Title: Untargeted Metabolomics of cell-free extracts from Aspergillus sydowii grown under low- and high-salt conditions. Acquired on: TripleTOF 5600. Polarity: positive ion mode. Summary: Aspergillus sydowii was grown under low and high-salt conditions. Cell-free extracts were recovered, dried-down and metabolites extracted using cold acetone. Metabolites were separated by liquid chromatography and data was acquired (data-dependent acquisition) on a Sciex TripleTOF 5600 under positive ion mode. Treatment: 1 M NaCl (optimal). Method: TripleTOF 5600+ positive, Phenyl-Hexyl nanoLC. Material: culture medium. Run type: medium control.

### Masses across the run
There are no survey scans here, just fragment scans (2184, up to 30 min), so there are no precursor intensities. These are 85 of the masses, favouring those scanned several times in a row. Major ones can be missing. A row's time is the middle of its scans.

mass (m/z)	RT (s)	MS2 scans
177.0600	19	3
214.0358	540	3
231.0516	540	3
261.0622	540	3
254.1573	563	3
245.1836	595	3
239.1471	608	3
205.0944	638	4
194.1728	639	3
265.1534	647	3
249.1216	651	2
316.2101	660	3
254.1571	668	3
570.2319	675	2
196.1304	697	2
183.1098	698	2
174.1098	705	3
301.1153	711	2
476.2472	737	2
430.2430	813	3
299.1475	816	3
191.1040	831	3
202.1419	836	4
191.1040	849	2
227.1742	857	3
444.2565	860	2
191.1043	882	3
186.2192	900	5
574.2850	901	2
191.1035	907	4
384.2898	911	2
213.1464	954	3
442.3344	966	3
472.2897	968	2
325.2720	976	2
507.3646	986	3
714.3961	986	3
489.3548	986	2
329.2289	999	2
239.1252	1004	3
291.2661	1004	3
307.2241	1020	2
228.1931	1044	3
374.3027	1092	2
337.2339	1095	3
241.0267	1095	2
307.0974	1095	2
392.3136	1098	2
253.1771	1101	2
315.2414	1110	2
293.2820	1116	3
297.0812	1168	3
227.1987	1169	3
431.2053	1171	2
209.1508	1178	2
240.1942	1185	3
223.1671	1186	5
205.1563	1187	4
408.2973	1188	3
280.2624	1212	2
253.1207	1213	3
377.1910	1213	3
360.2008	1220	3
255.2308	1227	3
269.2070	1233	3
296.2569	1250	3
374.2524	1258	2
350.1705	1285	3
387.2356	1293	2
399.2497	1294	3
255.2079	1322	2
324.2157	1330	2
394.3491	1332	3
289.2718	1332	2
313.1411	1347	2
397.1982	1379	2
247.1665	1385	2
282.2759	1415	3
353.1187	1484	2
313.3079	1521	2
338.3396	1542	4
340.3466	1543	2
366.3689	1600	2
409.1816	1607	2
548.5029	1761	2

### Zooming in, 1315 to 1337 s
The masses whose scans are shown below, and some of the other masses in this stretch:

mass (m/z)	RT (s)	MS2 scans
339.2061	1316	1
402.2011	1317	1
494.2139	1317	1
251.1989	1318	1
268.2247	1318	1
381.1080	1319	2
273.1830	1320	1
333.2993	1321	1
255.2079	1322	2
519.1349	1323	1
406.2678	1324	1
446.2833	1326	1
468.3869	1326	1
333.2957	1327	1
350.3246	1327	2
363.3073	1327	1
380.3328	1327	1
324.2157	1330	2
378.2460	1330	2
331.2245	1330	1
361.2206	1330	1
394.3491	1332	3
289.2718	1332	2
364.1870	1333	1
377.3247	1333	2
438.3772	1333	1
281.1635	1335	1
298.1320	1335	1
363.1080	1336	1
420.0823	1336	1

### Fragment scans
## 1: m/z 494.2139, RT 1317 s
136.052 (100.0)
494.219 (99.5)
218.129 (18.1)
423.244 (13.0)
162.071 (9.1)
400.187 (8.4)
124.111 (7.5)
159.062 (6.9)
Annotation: Candidate ion formulas, none certain: C23H37NNaO7S+, score 0.11.

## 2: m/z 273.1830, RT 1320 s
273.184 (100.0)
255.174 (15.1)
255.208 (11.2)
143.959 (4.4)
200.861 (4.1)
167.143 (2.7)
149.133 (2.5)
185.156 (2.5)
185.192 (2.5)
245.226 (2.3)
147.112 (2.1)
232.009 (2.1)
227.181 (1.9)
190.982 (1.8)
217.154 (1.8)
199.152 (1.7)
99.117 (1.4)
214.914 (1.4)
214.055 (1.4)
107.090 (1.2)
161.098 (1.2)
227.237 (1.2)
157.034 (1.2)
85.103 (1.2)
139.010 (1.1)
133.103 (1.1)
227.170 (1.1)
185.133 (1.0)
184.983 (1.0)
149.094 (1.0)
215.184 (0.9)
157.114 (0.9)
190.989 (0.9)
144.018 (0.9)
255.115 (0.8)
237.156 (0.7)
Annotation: The ion is C16H26NaO2+. Another ion of the same compound would help confirm this.

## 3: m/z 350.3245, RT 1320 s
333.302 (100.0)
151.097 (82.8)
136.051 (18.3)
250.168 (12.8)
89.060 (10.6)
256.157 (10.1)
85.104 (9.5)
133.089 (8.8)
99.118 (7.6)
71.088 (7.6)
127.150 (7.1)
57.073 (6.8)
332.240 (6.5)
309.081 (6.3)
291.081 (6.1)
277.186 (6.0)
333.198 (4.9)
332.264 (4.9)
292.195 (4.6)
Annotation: Best ion formula, uncertain: C19H44NO4+.
Peak assignments:
  99.118: C7H15+
  127.150: C9H19+
  151.097: C6H15O4+ loss of C13H29N
  333.302: C19H41O4+ loss of NH3
Candidates for C19H40O4 [M+NH4]+, with the chance of each:
  2-[2-(2-tridecoxyethoxy)ethoxy]ethanol, CCCCCCCCCCCCCOCCOCCOCCO, p=17%
  2-[2-[2-(11-methyldodecoxy)ethoxy]ethoxy]ethanol, CC(C)CCCCCCCCCCOCCOCCOCCO, p=5%
  not listed, p=78%

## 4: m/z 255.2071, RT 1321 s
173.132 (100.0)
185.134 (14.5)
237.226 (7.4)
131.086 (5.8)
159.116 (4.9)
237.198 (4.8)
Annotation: The ion is C19H27+.
Peak assignments:
  131.086: C10H11+ loss of C9H16
  159.116: C12H15+ loss of C7H12
  173.132: C13H17+ loss of C6H10
  185.134: C14H17+ loss of C5H10

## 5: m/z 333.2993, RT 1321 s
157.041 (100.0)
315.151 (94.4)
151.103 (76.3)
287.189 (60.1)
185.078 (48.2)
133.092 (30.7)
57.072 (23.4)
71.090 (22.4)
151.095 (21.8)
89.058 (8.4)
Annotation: Best ion formula, uncertain: C19H41O4+. A better scan would help confirm this.

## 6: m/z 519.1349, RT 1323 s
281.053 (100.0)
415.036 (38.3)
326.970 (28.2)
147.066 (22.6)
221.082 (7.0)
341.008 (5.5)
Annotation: Reads as siloxane background ion.

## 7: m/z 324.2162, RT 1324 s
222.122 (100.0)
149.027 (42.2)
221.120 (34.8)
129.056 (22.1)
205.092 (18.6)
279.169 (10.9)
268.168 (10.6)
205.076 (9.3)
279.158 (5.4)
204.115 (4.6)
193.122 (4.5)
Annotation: The ion is C18H30NO4+. A better scan would help confirm this.

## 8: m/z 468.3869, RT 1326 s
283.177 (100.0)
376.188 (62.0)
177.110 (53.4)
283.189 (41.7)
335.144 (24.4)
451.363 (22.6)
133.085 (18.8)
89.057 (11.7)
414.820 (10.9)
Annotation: Ion C24H54NO7+, likely [M+NH4]+ of C24H50O7; structure open. Much of the strong signal is not assigned to this ion.

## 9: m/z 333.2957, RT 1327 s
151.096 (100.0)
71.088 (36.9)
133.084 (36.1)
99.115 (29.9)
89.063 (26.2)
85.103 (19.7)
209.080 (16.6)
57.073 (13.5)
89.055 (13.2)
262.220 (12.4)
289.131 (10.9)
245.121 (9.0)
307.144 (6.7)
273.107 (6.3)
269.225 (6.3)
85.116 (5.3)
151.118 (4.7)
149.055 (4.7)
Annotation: Best ion formula, uncertain: C19H41O4+. A better scan would help confirm this.

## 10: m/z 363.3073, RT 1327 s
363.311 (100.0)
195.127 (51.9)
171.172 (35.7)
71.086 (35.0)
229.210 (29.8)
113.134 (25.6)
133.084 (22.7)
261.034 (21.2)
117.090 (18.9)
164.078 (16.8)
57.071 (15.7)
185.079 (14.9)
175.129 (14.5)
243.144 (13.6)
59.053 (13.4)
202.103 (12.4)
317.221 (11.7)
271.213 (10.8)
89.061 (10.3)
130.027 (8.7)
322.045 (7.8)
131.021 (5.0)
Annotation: Best ion formula, uncertain: C20H43O5+. A better scan would help confirm this.

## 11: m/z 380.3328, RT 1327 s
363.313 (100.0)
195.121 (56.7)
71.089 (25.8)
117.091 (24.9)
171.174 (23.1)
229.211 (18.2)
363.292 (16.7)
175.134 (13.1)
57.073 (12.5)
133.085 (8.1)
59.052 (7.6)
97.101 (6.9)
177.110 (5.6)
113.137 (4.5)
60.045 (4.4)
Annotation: Likely 3,6,9,12-Tetraoxatetracosan-1-ol, CCCCCCCCCCCCOCCOCCOCCOCCO or a close isomer (C20H42O5, [M+NH4]+).
Peak assignments:
  97.101: C7H13+
  117.091: C6H13O2+
  171.174: C11H23O+
  175.134: C9H19O3+
  363.313: C20H43O5+ loss of NH3

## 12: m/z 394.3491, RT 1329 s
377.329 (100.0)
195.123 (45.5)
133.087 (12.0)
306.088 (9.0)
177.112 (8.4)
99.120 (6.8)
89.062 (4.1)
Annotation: Ion C21H48NO5+, likely [M+NH4]+ of C21H44O5; structure open. Likely class: Organooxygen compounds.
Peak assignments:
  195.123: C8H19O5+ loss of C13H29N
  377.329: C21H45O5+ loss of NH3
Candidates for C21H44O5 [M+NH4]+, with the chance of each:
  2-[2-[2-(2-tridecoxyethoxy)ethoxy]ethoxy]ethanol, CCCCCCCCCCCCCOCCOCCOCCOCCO, p=21%
  2-[2-[2-[2-(11-methyldodecoxy)ethoxy]ethoxy]ethoxy]ethanol, CC(C)CCCCCCCCCCOCCOCCOCCOCCO, p=3%
  not listed, p=76%

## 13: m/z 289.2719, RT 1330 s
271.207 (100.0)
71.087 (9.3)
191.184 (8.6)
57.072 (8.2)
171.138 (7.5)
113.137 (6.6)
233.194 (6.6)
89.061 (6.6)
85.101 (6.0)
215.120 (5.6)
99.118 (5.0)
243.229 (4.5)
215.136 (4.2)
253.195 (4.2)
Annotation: Best ion formula, uncertain: C17H37O3+. Another ion of the same compound would help confirm this.

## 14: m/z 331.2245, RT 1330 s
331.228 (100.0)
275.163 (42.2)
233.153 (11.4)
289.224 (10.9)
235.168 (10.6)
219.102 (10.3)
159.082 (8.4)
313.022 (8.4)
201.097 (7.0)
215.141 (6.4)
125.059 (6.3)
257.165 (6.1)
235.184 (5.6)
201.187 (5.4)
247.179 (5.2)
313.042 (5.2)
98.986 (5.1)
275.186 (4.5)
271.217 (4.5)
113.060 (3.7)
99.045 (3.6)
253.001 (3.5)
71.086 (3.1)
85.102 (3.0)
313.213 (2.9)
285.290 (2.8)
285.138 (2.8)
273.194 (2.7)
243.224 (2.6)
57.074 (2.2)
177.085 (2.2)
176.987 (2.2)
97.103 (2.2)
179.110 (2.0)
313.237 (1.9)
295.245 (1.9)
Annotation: Best ion formula, uncertain: C21H31O3+.
Peak assignments:
  71.086: C5H11+
  85.102: C6H13+
  97.103: C7H13+
  99.045: C5H7O2+
  113.060: C6H9O2+
  125.059: C7H9O2+
  159.082: C11H11O+ loss of C10H20O2
  201.187: C12H25O2+ loss of C9H6O
  219.102: C13H15O3+ loss of C8H16
  233.153: C15H21O2+ loss of C6H10O
  235.168: C15H23O2+ loss of C6H8O
  275.163: C17H23O3+ loss of C4H8
  331.228: precursor
Candidates for C21H30O3 [M+H]+, with the chance of each:
  2,4,6-tris(3-methylbut-2-enyl)benzene-1,3,5-triol, CC(C)=CCc1c(O)c(CC=C(C)C)c(O)c(CC=C(C)C)c1O, p=14%
  not listed, p=86%

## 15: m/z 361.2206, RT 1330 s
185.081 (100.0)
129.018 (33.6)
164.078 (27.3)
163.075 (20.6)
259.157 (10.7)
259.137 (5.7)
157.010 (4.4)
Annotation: Tentatively Tributyl citrate, CCCCOC(=O)CC(O)(CC(=O)OCCCC)C(=O)OCCCC (C18H32O7, [M+H]+). Likely class: Carboxylic acids and derivatives.
Peak assignments:
  129.018: C5H5O4+
  163.075: C10H11O2+
  185.081: C9H13O4+ loss of C9H20O3
  259.137: C16H19O3+
  259.157: C13H23O5+ loss of C5H10O2
Candidates for C18H32O7 [M+H]+, with the chance of each:
  Tributyl citrate, CCCCOC(=O)CC(O)(CC(=O)OCCCC)C(=O)OCCCC, p=69%
  not listed, p=31%

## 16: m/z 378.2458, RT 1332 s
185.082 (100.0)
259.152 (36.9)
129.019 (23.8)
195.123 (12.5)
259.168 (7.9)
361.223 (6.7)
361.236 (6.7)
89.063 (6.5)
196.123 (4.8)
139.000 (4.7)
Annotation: Appears at about the same time as scan 15, and the two masses fit one molecule, C18H32O7, as [M+H]+ there and [M+NH4]+ here. Likely Tributyl citrate, CCCCOC(=O)CC(O)(CC(=O)OCCCC)C(=O)OCCCC (C18H32O7, [M+NH4]+).
Peak assignments:
  129.019: C5H5O4+
  185.082: C9H13O4+
  195.123: C8H19O5+ loss of C10H17NO2
  259.168: C17H23O2+
  361.223: C18H33O7+ loss of NH3
Candidates for C18H32O7 [M+NH4]+, with the chance of each:
  Tributyl citrate, CCCCOC(=O)CC(O)(CC(=O)OCCCC)C(=O)OCCCC, p=74%
  tris(2-methylpropyl) 2-hydroxypropane-1,2,3-tricarboxylate, CC(C)COC(=O)CC(O)(CC(=O)OCC(C)C)C(=O)OCC(C)C, p=4%
  not listed, p=22%

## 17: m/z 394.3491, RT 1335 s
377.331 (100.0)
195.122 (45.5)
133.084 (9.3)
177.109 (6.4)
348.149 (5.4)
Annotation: Ion C21H48NO5+, likely [M+NH4]+ of C21H44O5; structure open. Likely class: Organooxygen compounds.
Peak assignments:
  195.122: C8H19O5+ loss of C13H29N
  377.331: C21H45O5+ loss of NH3
Candidates for C21H44O5 [M+NH4]+, with the chance of each:
  2-[2-[2-(2-tridecoxyethoxy)ethoxy]ethoxy]ethanol, CCCCCCCCCCCCCOCCOCCOCCOCCO, p=22%
  2-[2-[2-[2-(11-methyldodecoxy)ethoxy]ethoxy]ethoxy]ethanol, CC(C)CCCCCCCCCCOCCOCCOCCOCCO, p=3%
  not listed, p=75%

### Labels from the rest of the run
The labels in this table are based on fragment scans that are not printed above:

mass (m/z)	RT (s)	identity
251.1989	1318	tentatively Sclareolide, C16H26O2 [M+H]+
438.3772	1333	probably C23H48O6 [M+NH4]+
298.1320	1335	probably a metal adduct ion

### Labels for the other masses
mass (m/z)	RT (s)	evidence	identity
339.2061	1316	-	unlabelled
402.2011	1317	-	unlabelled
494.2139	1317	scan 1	unlabelled
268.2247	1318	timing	probably [M+NH4]+ of the molecule that gives 251.1989 (tentatively Sclareolide)
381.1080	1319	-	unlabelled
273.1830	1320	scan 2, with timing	probably [M+Na]+ of the molecule that gives 251.1989 (tentatively Sclareolide)
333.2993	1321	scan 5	tentatively C19H41O4+
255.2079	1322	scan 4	C19H27+
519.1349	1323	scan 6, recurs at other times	probably a siloxane background ion (perhaps background, or a peak's tail)
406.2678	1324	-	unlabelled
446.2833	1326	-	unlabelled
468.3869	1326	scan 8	probably C24H50O7 [M+NH4]+ (the spectrum may be mixed)
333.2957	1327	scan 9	tentatively C19H41O4+
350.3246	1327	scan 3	tentatively C19H44NO4+
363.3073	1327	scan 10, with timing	probably [M+H]+ of the molecule that gives 380.3328 (likely 3,6,9,12-Tetraoxatetracosan-1-ol or an isomer), usually a lab contaminant
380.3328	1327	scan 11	likely 3,6,9,12-Tetraoxatetracosan-1-ol or an isomer, C20H42O5 [M+NH4]+, usually a lab contaminant
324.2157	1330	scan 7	probably C18H30NO4+
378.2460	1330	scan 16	likely Tributyl citrate, C18H32O7 [M+NH4]+, usually a lab contaminant
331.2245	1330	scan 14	tentatively C21H31O3+
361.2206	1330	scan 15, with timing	probably [M+H]+ of the molecule that gives 378.2460 (likely Tributyl citrate), usually a lab contaminant
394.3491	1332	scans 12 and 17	probably C21H44O5 [M+NH4]+
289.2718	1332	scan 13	tentatively C17H37O3+
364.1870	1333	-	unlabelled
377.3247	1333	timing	probably [M+H]+ of the molecule that gives 394.3491 (C21H44O5)
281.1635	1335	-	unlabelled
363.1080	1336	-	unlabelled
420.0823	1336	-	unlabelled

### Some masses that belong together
- At 1318 s, 3 masses probably come from one molecule, tentatively Sclareolide (C16H26O2): 251.1989 [M+H]+, 273.1830 [M+Na]+ and 268.2247 [M+NH4]+.
- At 1327 s, 2 masses probably come from one molecule, likely 3,6,9,12-Tetraoxatetracosan-1-ol or an isomer (C20H42O5), usually a lab contaminant: 380.3328 [M+NH4]+ and 363.3073 [M+H]+.
- At 1330 s, 2 masses probably come from one molecule, likely Tributyl citrate (C18H32O7), usually a lab contaminant: 378.2460 [M+NH4]+ and 361.2206 [M+H]+.
- At 1332 s, 2 masses probably come from one molecule, C21H44O5: 394.3491 [M+NH4]+ and 377.3247 [M+H]+.